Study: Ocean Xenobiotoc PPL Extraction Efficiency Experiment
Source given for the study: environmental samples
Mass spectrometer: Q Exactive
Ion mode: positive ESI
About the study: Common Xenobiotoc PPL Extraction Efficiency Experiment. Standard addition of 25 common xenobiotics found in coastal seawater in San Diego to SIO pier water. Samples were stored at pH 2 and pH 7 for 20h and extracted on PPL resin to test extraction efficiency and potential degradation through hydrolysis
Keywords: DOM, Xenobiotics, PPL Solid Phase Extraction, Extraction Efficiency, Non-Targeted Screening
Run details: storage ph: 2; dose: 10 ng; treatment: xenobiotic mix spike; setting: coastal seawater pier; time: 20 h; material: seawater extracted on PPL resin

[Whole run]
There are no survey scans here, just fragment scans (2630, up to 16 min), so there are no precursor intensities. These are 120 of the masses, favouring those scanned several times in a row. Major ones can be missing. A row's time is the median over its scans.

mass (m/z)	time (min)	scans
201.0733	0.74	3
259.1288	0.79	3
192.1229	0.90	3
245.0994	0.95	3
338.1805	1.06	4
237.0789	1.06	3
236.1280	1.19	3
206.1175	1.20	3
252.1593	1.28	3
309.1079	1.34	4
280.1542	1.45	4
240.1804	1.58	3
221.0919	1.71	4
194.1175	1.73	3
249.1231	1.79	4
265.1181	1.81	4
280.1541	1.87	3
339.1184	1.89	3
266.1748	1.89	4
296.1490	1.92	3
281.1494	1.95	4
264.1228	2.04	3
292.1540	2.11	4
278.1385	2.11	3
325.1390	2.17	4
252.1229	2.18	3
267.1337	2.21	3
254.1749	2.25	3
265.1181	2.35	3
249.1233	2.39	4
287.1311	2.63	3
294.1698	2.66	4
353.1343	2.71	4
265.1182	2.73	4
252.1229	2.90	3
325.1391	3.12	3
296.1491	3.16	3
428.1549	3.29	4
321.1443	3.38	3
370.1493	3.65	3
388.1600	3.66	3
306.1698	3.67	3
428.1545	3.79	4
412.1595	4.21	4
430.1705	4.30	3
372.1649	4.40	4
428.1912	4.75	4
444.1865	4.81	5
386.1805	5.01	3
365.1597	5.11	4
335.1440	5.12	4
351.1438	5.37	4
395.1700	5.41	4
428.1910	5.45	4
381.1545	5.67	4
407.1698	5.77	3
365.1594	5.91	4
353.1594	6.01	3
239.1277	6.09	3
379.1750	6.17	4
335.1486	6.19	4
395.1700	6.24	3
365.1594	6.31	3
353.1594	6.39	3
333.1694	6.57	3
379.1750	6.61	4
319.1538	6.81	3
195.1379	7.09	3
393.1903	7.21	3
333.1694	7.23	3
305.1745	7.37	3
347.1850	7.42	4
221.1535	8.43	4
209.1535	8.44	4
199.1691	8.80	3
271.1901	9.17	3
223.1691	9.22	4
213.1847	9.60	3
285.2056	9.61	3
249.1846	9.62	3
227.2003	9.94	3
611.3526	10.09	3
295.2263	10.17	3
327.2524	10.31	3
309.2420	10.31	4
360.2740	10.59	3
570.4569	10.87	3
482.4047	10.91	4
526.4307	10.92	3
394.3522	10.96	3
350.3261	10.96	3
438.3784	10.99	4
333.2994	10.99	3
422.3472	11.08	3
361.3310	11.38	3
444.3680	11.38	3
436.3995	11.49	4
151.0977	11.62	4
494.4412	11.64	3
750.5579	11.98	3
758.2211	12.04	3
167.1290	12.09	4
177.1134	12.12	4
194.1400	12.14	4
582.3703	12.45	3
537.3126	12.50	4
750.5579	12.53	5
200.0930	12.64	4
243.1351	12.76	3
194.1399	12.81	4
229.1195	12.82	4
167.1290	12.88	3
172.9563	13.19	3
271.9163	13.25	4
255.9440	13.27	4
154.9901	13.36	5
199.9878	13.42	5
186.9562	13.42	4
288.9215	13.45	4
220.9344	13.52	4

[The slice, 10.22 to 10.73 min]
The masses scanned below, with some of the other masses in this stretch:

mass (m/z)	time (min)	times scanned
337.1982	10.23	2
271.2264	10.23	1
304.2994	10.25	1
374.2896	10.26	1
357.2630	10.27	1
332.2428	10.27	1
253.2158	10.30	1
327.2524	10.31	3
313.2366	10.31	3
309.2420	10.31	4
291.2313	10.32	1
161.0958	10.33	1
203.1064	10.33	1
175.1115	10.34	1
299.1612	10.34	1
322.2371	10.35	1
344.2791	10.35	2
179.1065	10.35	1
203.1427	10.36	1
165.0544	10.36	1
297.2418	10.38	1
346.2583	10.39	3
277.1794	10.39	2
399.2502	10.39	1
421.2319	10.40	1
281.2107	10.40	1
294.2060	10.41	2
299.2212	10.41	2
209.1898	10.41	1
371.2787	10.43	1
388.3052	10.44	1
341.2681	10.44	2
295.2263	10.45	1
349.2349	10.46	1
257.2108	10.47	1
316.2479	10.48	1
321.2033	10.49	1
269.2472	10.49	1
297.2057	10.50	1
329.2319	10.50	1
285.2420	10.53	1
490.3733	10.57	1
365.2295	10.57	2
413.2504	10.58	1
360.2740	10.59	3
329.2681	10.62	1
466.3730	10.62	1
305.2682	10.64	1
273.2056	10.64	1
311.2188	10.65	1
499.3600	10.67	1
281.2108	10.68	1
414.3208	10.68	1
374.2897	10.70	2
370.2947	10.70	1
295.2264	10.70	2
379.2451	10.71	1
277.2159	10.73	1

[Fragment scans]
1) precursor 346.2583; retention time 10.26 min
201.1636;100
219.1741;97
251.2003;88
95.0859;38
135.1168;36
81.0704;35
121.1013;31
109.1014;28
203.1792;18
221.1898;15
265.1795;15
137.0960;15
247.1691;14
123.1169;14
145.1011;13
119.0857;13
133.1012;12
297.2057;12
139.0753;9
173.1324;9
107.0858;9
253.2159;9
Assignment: Ion C18H36NO5+, likely [M+NH4]+ of C18H32O5; structure open.
Fragment ions: 251.2003: C16H27O2+; 247.1691: C16H23O2+; 221.1898: C15H25O+; 219.1741: C15H23O+; 203.1792: C15H23+; 201.1636: C15H21+; 173.1324: C13H17+; 145.1011: C11H13+; 139.0753: C8H11O2+; 137.0960: C9H13O+; 135.1168: C10H15+; 133.1012: C10H13+; 123.1169: C9H15+; 121.1013: C9H13+; 119.0857: C9H11+; 109.1014: C8H13+; 107.0858: C8H11+; 95.0859: C7H11+; 81.0704: C6H9+

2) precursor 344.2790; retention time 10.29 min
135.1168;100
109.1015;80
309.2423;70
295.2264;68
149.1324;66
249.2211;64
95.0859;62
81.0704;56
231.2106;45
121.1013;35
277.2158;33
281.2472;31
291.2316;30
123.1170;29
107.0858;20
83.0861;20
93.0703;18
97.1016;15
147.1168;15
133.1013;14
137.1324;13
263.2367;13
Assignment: Ion C19H38NO4+, likely [M+NH4]+ of C19H34O4; structure open.
Fragment ions: 263.2367: C18H31O+; 249.2211: C17H29O+; 231.2106: C17H27+; 149.1324: C11H17+; 147.1168: C11H15+; 137.1324: C10H17+; 135.1168: C10H15+; 133.1013: C10H13+; 123.1170: C9H15+; 121.1013: C9H13+; 109.1015: C8H13+; 107.0858: C8H11+; 97.1016: C7H13+; 95.0859: C7H11+; 93.0703: C7H9+; 83.0861: C6H11+; 81.0704: C6H9+

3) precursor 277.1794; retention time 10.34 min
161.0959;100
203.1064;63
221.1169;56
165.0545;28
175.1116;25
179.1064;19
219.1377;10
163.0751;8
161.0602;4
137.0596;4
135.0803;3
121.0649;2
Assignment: The ion is C17H25O3+.
Fragment ions: 221.1169: C13H17O3+ (loss of C4H8); 219.1377: C14H19O2+ (loss of C3H6O); 203.1064: C13H15O2+ (loss of C4H10O); 179.1064: C11H15O2+ (loss of C6H10O); 175.1116: C12H15O+; 165.0545: C9H9O3+; 163.0751: C10H11O2+; 161.0959: C11H13O+; 161.0602: C10H9O2+
Possible structures for C17H24O3 [M+H]+ (probability): CC(C)(C)C1=CC(=CC(=O)CO)C=C(C(C)(C)C)C1=O (0.10); something else (0.90)

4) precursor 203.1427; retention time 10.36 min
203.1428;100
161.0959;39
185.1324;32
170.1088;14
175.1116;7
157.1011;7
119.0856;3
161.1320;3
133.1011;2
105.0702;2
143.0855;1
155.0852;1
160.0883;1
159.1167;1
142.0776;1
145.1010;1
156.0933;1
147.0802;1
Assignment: Ion C14H19O+, likely [M+H]+ of C14H18O; structure open.
Fragment ions: 203.1428: C14H19O+ precursor; 185.1324: C14H17+ (loss of H2O); 175.1116: C12H15O+ (loss of C2H4); 170.1088: C13H14+•; 161.1320: C12H17+ (loss of C2H2O); 161.0959: C11H13O+ (loss of C3H6); 157.1011: C12H13+ (loss of C2H6O); 133.1011: C10H13+ (loss of C4H6O); 119.0856: C9H11+ (loss of C5H8O); 105.0702: C8H9+ (loss of C6H10O)

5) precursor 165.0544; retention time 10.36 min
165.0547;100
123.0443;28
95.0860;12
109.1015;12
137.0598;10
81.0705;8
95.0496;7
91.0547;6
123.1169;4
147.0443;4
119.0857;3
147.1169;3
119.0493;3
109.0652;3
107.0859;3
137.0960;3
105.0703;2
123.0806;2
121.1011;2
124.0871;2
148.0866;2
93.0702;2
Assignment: The ion is C9H9O3+.
Fragment ions: 165.0547: C9H9O3+ precursor; 147.0443: C9H7O2+ (loss of H2O); 137.0598: C8H9O2+ (loss of CO); 123.0443: C7H7O2+ (loss of C2H2O); 119.0493: C8H7O+ (loss of CH2O2); 109.0652: C7H9O+ (loss of C2O2); 95.0496: C6H7O+ (loss of C3H2O2); 93.0702: C7H9+ (loss of C2O3); 91.0547: C7H7+ (loss of C2H2O3); 81.0705: C6H9+ (loss of C3O3)

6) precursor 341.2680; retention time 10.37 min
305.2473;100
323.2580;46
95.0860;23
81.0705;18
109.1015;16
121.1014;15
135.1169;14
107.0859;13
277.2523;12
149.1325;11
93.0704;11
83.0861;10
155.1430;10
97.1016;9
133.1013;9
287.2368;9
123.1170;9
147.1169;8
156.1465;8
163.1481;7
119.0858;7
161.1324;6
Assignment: The ion is C20H37O4+.
Fragment ions: 323.2580: C20H35O3+ (loss of H2O); 287.2368: C20H31O+ (loss of 3 H2O); 163.1481: C12H19+; 161.1324: C12H17+; 155.1430: C10H19O+; 149.1325: C11H17+; 147.1169: C11H15+; 135.1169: C10H15+; 133.1013: C10H13+; 123.1170: C9H15+; 121.1014: C9H13+; 119.0858: C9H11+; 109.1015: C8H13+; 107.0859: C8H11+; 97.1016: C7H13+; 95.0860: C7H11+; 93.0704: C7H9+; 83.0861: C6H11+; 81.0705: C6H9+

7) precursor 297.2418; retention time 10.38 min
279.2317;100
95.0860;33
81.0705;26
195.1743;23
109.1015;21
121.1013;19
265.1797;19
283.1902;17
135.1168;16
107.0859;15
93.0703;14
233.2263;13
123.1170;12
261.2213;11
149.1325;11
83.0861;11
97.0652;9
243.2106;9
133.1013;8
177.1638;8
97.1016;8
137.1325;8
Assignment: The ion is C18H33O3+.
Fragment ions: 279.2317: C18H31O2+ (loss of H2O); 261.2213: C18H29O+ (loss of 2 H2O); 243.2106: C18H27+ (loss of 3 H2O); 233.2263: C17H29+ (loss of CH2O2 + H2O); 195.1743: C13H23O+; 177.1638: C13H21+; 149.1325: C11H17+; 137.1325: C10H17+; 135.1168: C10H15+; 133.1013: C10H13+; 123.1170: C9H15+; 121.1013: C9H13+; 109.1015: C8H13+; 107.0859: C8H11+; 97.1016: C7H13+; 97.0652: C6H9O+; 95.0860: C7H11+; 93.0703: C7H9+; 83.0861: C6H11+; 81.0705: C6H9+

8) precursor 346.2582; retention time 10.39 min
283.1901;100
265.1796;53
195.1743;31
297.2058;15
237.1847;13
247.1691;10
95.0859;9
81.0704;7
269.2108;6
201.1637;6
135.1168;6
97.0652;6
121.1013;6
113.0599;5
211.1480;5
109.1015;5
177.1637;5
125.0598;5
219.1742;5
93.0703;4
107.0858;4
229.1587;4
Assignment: Ion C18H36NO5+, likely [M+NH4]+ of C18H32O5; structure open.

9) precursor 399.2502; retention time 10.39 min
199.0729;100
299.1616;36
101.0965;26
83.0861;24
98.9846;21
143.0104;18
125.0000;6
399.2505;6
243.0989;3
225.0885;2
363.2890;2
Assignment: C18H39O7P, seen as [M+H]+; assigned to Tri(butoxyethyl)phosphate, CCCCOCCOP(=O)(OCCOCCCC)OCCOCCCC. Likely class: Organic phosphoric acids and derivatives.
Fragment ions: 399.2505: C18H40O7P+ precursor; 199.0729: C6H16O5P+; 143.0104: C2H8O5P+; 125.0000: C2H6O4P+; 101.0965: C6H13O+ from *CCOCCCC; 98.9846: H4O4P+; 83.0861: C6H11+
Possible structures for C18H39O7P [M+H]+ (probability): Tri(butoxyethyl)phosphate, CCCCOCCOP(=O)(OCCOCCCC)OCCOCCCC (0.90); something else (0.10)

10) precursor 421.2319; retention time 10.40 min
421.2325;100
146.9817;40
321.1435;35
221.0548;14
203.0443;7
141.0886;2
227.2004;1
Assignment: Comes out with scan 9, and together they fit one molecule, C18H39O7P, as [M+H]+ there and [M+Na]+ here. That would make the ion C18H39NaO7P+.
Fragment ions: 421.2325: C18H39NaO7P+ precursor; 221.0548: C6H15NaO5P+; 203.0443: C6H13NaO4P+; 146.9817: C2H5NaO4P+; 141.0886: C6H14NaO2+
Possible structures for C18H39O7P [M+Na]+ (probability): Tri(butoxyethyl)phosphate, CCCCOCCOP(=O)(OCCOCCCC)OCCOCCCC (0.17); something else (0.83)

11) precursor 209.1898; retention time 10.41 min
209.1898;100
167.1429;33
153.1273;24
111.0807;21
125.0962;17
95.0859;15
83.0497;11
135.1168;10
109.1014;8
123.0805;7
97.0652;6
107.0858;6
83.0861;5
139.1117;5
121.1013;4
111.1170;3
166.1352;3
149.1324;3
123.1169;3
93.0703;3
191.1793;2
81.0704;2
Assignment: The ion is C14H25O+.
Fragment ions: 209.1898: C14H25O+ precursor; 191.1793: C14H23+ (loss of H2O); 167.1429: C11H19O+ (loss of C3H6); 153.1273: C10H17O+ (loss of C4H8); 149.1324: C11H17+ (loss of C3H8O); 139.1117: C9H15O+ (loss of C5H10); 135.1168: C10H15+ (loss of C4H10O); 125.0962: C8H13O+ (loss of C6H12); 123.1169: C9H15+ (loss of C5H10O); 123.0805: C8H11O+ (loss of C6H14); 121.1013: C9H13+ (loss of C5H12O); 111.1170: C8H15+ (loss of C6H10O); 111.0807: C7H11O+ (loss of C7H14); 109.1014: C8H13+; 107.0858: C8H11+; 97.0652: C6H9O+; 95.0859: C7H11+; 93.0703: C7H9+; 83.0861: C6H11+; 83.0497: C5H7O+; 81.0704: C6H9+

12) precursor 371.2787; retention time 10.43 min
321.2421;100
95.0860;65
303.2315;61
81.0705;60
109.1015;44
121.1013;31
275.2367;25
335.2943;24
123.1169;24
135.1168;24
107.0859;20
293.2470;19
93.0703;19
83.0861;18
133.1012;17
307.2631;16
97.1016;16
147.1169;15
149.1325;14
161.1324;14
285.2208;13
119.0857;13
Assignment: Ion C21H39O5+, likely [M+H]+ of C21H38O5; structure open.
Fragment ions: 307.2631: C20H35O2+ (loss of CH2O2 + H2O); 275.2367: C19H31O+; 161.1324: C12H17+; 149.1325: C11H17+; 147.1169: C11H15+; 135.1168: C10H15+; 133.1012: C10H13+; 123.1169: C9H15+; 121.1013: C9H13+; 119.0857: C9H11+; 109.1015: C8H13+; 107.0859: C8H11+; 97.1016: C7H13+; 95.0860: C7H11+; 93.0703: C7H9+; 83.0861: C6H11+; 81.0705: C6H9+

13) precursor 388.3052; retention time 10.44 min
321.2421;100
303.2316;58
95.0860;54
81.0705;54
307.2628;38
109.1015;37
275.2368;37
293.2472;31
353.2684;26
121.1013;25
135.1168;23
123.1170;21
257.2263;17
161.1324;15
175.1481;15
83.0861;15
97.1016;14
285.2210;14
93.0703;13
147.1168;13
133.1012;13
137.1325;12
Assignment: Appears at about the same time as scan 12, and together they fit one molecule, C21H38O5, as [M+H]+ there and [M+NH4]+ here. The ion is then C21H42NO5+.
Fragment ions: 275.2368: C19H31O+; 257.2263: C19H29+; 175.1481: C13H19+; 161.1324: C12H17+; 147.1168: C11H15+; 137.1325: C10H17+; 135.1168: C10H15+; 133.1012: C10H13+; 123.1170: C9H15+; 121.1013: C9H13+; 109.1015: C8H13+; 97.1016: C7H13+; 95.0860: C7H11+; 93.0703: C7H9+; 83.0861: C6H11+; 81.0705: C6H9+

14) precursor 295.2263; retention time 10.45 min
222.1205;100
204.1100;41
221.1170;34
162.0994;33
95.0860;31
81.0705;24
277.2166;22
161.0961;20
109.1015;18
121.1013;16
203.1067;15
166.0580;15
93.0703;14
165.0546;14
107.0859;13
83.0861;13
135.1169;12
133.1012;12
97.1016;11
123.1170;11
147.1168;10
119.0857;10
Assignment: Ion C18H31O3+, likely [M+H]+ of C18H30O3; structure open. Much of the strong signal is not assigned to this ion.

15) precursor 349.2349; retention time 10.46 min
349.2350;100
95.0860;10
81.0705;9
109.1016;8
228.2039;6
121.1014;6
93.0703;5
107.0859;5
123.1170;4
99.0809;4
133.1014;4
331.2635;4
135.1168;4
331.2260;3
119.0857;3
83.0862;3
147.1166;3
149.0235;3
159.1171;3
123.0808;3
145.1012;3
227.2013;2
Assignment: Ion C19H34NaO4+, likely [M+Na]+ of C19H34O4; structure open. Another ion of the same compound would help confirm this.
Fragment ions: 349.2350: C19H34NaO4+ precursor; 331.2260: C19H32NaO3+ (loss of H2O); 227.2013: C14H27O2+; 159.1171: C12H15+; 147.1166: C11H15+; 145.1012: C11H13+; 135.1168: C10H15+; 133.1014: C10H13+; 123.1170: C9H15+; 123.0808: C8H11O+; 121.1014: C9H13+; 119.0857: C9H11+; 109.1016: C8H13+; 107.0859: C8H11+; 99.0809: C6H11O+; 95.0860: C7H11+; 93.0703: C7H9+; 83.0862: C6H11+; 81.0705: C6H9+

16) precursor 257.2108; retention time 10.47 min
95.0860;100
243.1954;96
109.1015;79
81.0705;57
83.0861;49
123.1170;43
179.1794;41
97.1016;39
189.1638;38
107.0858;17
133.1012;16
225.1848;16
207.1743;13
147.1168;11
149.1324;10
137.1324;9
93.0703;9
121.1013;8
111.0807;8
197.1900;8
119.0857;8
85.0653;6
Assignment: Ion C15H29O3+, likely [M+H]+ of C15H28O3; structure open.
Fragment ions: 243.1954: C14H27O3+ (loss of CH2); 225.1848: C14H25O2+ (loss of CH4O); 207.1743: C14H23O+; 197.1900: C13H25O+ (loss of C2H4O2); 189.1638: C14H21+; 179.1794: C13H23+ (loss of C2H6O3); 137.1324: C10H17+; 133.1012: C10H13+; 123.1170: C9H15+; 121.1013: C9H13+; 119.0857: C9H11+; 111.0807: C7H11O+; 109.1015: C8H13+; 107.0858: C8H11+; 97.1016: C7H13+; 95.0860: C7H11+; 93.0703: C7H9+; 85.0653: C5H9O+; 83.0861: C6H11+; 81.0705: C6H9+
Possible structures for C15H28O3 [M+H]+ (probability): methyl 12-oxotetradecanoate, CCC(=O)CCCCCCCCCCC(=O)OC (0.15); something else (0.85)

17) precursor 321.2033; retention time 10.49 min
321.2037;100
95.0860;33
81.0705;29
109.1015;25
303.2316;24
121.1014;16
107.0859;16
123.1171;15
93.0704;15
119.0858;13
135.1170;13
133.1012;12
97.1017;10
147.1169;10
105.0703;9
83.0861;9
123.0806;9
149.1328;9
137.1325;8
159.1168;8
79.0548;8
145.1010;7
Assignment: Best ion formula, uncertain: C17H30NaO4+.
Fragment ions: 321.2037: C17H30NaO4+ precursor; 159.1168: C12H15+; 149.1328: C11H17+; 147.1169: C11H15+; 145.1010: C11H13+; 137.1325: C10H17+; 135.1170: C10H15+; 133.1012: C10H13+; 123.1171: C9H15+; 123.0806: C8H11O+; 121.1014: C9H13+; 119.0858: C9H11+; 109.1015: C8H13+; 107.0859: C8H11+; 105.0703: C8H9+; 97.1017: C7H13+; 95.0860: C7H11+; 93.0704: C7H9+; 83.0861: C6H11+; 81.0705: C6H9+; 79.0548: C6H7+

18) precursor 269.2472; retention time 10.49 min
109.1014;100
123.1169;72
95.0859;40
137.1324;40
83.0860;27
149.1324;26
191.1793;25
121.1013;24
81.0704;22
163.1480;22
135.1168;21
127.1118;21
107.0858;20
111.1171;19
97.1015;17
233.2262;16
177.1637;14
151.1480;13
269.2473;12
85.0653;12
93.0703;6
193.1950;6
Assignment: Ion C17H33O2+, likely [M+H]+ of C17H32O2; structure open.
Fragment ions: 269.2473: C17H33O2+ precursor; 233.2262: C17H29+ (loss of 2 H2O); 193.1950: C14H25+ (loss of C3H8O2); 191.1793: C14H23+; 151.1480: C11H19+; 137.1324: C10H17+; 135.1168: C10H15+; 127.1118: C8H15O+; 123.1169: C9H15+; 121.1013: C9H13+; 111.1171: C8H15+; 109.1014: C8H13+; 107.0858: C8H11+; 97.1015: C7H13+; 95.0859: C7H11+; 93.0703: C7H9+; 85.0653: C5H9O+; 83.0860: C6H11+; 81.0704: C6H9+

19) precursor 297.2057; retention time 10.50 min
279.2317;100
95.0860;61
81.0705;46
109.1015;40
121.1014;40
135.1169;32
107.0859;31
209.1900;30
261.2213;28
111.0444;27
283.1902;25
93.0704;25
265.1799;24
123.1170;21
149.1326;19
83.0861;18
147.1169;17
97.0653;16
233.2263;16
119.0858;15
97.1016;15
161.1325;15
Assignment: The ion is C17H29O4+.
Fragment ions: 283.1902: C16H27O4+ (loss of CH2); 265.1799: C16H25O3+ (loss of CH4O); 209.1900: C14H25O+ (loss of C3H4O3); 161.1325: C12H17+; 149.1326: C11H17+; 147.1169: C11H15+; 135.1169: C10H15+; 123.1170: C9H15+; 121.1014: C9H13+; 119.0858: C9H11+; 111.0444: C6H7O2+; 109.1015: C8H13+; 107.0859: C8H11+; 97.1016: C7H13+; 97.0653: C6H9O+; 95.0860: C7H11+; 93.0704: C7H9+; 83.0861: C6H11+; 81.0705: C6H9+

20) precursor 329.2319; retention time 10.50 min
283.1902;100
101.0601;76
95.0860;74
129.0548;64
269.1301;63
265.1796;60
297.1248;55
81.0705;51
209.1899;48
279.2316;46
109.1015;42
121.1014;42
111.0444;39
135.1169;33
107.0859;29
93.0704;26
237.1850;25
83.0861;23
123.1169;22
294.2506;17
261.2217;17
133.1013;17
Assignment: Ion C18H33O5+, likely [M+H]+ of C18H32O5; structure open.
Fragment ions: 237.1850: C15H25O2+ (loss of C3H8O3); 209.1899: C14H25O+; 135.1169: C10H15+; 133.1013: C10H13+; 129.0548: C6H9O3+; 123.1169: C9H15+; 121.1014: C9H13+; 111.0444: C6H7O2+; 109.1015: C8H13+; 107.0859: C8H11+; 101.0601: C5H9O2+; 95.0860: C7H11+; 93.0704: C7H9+; 83.0861: C6H11+; 81.0705: C6H9+

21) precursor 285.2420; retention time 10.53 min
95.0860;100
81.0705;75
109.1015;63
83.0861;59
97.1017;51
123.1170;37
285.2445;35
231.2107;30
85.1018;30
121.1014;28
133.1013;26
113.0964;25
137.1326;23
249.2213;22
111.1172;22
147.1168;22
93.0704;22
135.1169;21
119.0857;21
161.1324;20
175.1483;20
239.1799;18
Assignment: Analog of 16-hydroxypalmitic acid (O=C(O)CCCCCCCCCCCCCCCO); mass difference +12.0000, +C. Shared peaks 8, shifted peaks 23. That gives C17H32O3 ([M+H]+). The scaffold is a hypothesis.
Fragment ions: 285.2445: C17H33O3+ precursor; 249.2213: C17H29O+ (loss of 2 H2O); 231.2107: C17H27+ (loss of 3 H2O); 147.1168: C11H15+; 137.1326: C10H17+; 135.1169: C10H15+; 133.1013: C10H13+; 123.1170: C9H15+; 121.1014: C9H13+; 119.0857: C9H11+; 111.1172: C8H15+; 109.1015: C8H13+; 97.1017: C7H13+; 95.0860: C7H11+; 93.0704: C7H9+; 85.1018: C6H13+; 83.0861: C6H11+; 81.0705: C6H9+

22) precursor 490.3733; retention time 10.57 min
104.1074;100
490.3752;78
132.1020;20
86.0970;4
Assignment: [M+H]+ of C26H51NO7; probably LDGCC 16:0, CCCCCCCCCCCCCCCC(=O)OCC(O)COC(OCC[N+](C)(C)C)C(=O)[O-] or a near isomer.
Fragment ions: 490.3752: C26H52NO7+ precursor; 132.1020: C6H14NO2+; 104.1074: C5H14NO+; 86.0970: C5H12N+

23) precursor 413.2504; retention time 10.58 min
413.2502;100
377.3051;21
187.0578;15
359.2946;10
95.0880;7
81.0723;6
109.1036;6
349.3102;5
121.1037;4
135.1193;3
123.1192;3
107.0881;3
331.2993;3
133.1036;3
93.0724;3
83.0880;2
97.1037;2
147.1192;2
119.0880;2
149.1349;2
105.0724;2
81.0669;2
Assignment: Best ion formula, uncertain: C20H38NaO7+. Another ion of the same compound would help confirm this.

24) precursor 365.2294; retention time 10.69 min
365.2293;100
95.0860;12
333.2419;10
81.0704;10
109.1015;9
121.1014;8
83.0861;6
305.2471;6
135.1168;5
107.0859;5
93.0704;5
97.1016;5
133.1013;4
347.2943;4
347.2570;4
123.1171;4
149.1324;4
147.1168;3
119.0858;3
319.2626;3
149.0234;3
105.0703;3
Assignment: The ion is C19H34NaO5+. Another ion of the same compound would help confirm this.
Fragment ions: 365.2293: C19H34NaO5+ precursor; 149.1324: C11H17+; 147.1168: C11H15+; 135.1168: C10H15+; 133.1013: C10H13+; 123.1171: C9H15+; 121.1014: C9H13+; 119.0858: C9H11+; 109.1015: C8H13+; 107.0859: C8H11+; 105.0703: C8H9+; 97.1016: C7H13+; 95.0860: C7H11+; 93.0704: C7H9+; 83.0861: C6H11+; 81.0704: C6H9+

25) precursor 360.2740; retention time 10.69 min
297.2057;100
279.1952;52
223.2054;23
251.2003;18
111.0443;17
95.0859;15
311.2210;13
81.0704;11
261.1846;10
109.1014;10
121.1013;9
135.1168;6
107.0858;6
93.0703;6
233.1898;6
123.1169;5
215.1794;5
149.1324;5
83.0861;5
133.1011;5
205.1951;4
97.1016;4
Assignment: Ion C19H38NO5+, likely [M+NH4]+ of C19H34O5; structure open.

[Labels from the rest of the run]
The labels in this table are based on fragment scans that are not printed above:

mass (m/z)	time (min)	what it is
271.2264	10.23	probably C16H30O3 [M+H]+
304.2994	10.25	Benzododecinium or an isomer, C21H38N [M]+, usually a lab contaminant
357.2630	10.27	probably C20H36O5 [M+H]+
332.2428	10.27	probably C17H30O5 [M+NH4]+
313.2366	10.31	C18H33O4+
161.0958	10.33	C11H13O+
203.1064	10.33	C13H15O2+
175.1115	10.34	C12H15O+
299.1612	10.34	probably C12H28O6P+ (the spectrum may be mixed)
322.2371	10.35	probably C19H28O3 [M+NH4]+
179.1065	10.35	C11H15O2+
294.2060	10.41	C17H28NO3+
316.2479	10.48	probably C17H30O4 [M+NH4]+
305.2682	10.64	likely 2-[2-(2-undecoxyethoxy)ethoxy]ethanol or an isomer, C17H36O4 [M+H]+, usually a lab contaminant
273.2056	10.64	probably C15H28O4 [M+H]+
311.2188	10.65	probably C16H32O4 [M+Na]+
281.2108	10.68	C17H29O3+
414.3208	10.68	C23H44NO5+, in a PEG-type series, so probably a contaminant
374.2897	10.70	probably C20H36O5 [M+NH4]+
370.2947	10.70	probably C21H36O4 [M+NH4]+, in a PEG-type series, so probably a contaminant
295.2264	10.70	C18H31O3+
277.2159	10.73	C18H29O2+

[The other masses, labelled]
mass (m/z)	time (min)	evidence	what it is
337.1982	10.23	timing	probably [M+Na]+ of the molecule that gives 332.2428 (C17H30O5)
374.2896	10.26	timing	probably [M+NH4]+ of the molecule that gives 357.2630 (C20H36O5)
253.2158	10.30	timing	probably [M+H-H2O]+ of the molecule that gives 271.2264 (C16H30O3)
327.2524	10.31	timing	probably [M+H]+ of the molecule that gives 344.2791 (C19H34O4)
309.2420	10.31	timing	probably [M+H-H2O]+ of the molecule that gives 344.2791 (C19H34O4)
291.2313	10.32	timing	probably [M+H-2H2O]+ of the molecule that gives 344.2791 (C19H34O4)
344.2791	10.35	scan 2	probably C19H34O4 [M+NH4]+
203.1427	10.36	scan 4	probably C14H18O [M+H]+
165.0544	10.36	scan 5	C9H9O3+
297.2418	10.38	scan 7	C18H33O3+
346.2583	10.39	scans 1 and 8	probably C18H32O5 [M+NH4]+
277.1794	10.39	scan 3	C17H25O3+
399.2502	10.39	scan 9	Tri(butoxyethyl)phosphate, C18H39O7P [M+H]+, usually a lab contaminant
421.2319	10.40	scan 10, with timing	probably [M+Na]+ of the molecule that gives 399.2502 (Tri(butoxyethyl)phosphate), usually a lab contaminant
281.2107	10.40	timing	probably [M+H-H2O]+ of the molecule that gives 316.2479 (C17H30O4)
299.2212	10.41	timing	probably [M+H]+ of the molecule that gives 316.2479 (C17H30O4)
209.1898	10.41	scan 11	C14H25O+
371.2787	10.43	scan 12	probably C21H38O5 [M+H]+
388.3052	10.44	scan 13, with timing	probably [M+NH4]+ of the molecule that gives 371.2787 (C21H38O5)
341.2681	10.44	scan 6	C20H37O4+
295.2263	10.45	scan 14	probably C18H30O3 [M+H]+ (the spectrum may be mixed)
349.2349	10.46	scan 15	probably C19H34O4 [M+Na]+
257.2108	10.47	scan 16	probably C15H28O3 [M+H]+
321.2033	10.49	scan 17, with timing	probably [M+Na]+ of the molecule that gives 316.2479 (C17H30O4)
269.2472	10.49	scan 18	probably C17H32O2 [M+H]+
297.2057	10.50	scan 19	C17H29O4+
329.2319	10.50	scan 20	probably C18H32O5 [M+H]+
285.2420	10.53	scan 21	probably C17H32O3 [M+H]+
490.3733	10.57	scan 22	likely LDGCC 16:0 or an isomer, C26H51NO7 [M+H]+
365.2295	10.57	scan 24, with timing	probably [M+Na]+ of the molecule that gives 360.2740 (C19H34O5)
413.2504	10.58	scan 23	tentatively C20H38NaO7+
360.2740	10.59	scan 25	probably C19H34O5 [M+NH4]+
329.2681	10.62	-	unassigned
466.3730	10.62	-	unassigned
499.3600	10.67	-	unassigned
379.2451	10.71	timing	probably [M+Na]+ of the molecule that gives 374.2897 (C20H36O5)

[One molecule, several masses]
- At 10.23 min, 2 masses probably come from one molecule, C16H30O3: 271.2264 [M+H]+ and 253.2158 [M+H-H2O]+.
- At 10.27 min, 2 masses probably come from one molecule, C20H36O5: 357.2630 [M+H]+ and 374.2896 [M+NH4]+.
- At 10.27 min, 2 masses probably come from one molecule, C17H30O5: 332.2428 [M+NH4]+ and 337.1982 [M+Na]+.
- At 10.35 min, 4 masses probably come from one molecule, C19H34O4: 344.2791 [M+NH4]+, 327.2524 [M+H]+, 309.2420 [M+H-H2O]+ and 291.2313 [M+H-2H2O]+.
- At 10.39 min, 2 masses probably come from one molecule, Tri(butoxyethyl)phosphate (C18H39O7P), usually a lab contaminant: 399.2502 [M+H]+ and 421.2319 [M+Na]+.
- At 10.43 min, 2 masses probably come from one molecule, C21H38O5: 371.2787 [M+H]+ and 388.3052 [M+NH4]+.
- At 10.48 min, 4 masses probably come from one molecule, C17H30O4: 316.2479 [M+NH4]+, 299.2212 [M+H]+, 321.2033 [M+Na]+ and 281.2107 [M+H-H2O]+.
- At 10.59 min, 2 masses probably come from one molecule, C19H34O5: 360.2740 [M+NH4]+ and 365.2295 [M+Na]+.
- At 10.70 min, 2 masses probably come from one molecule, C20H36O5: 374.2897 [M+NH4]+ and 379.2451 [M+Na]+.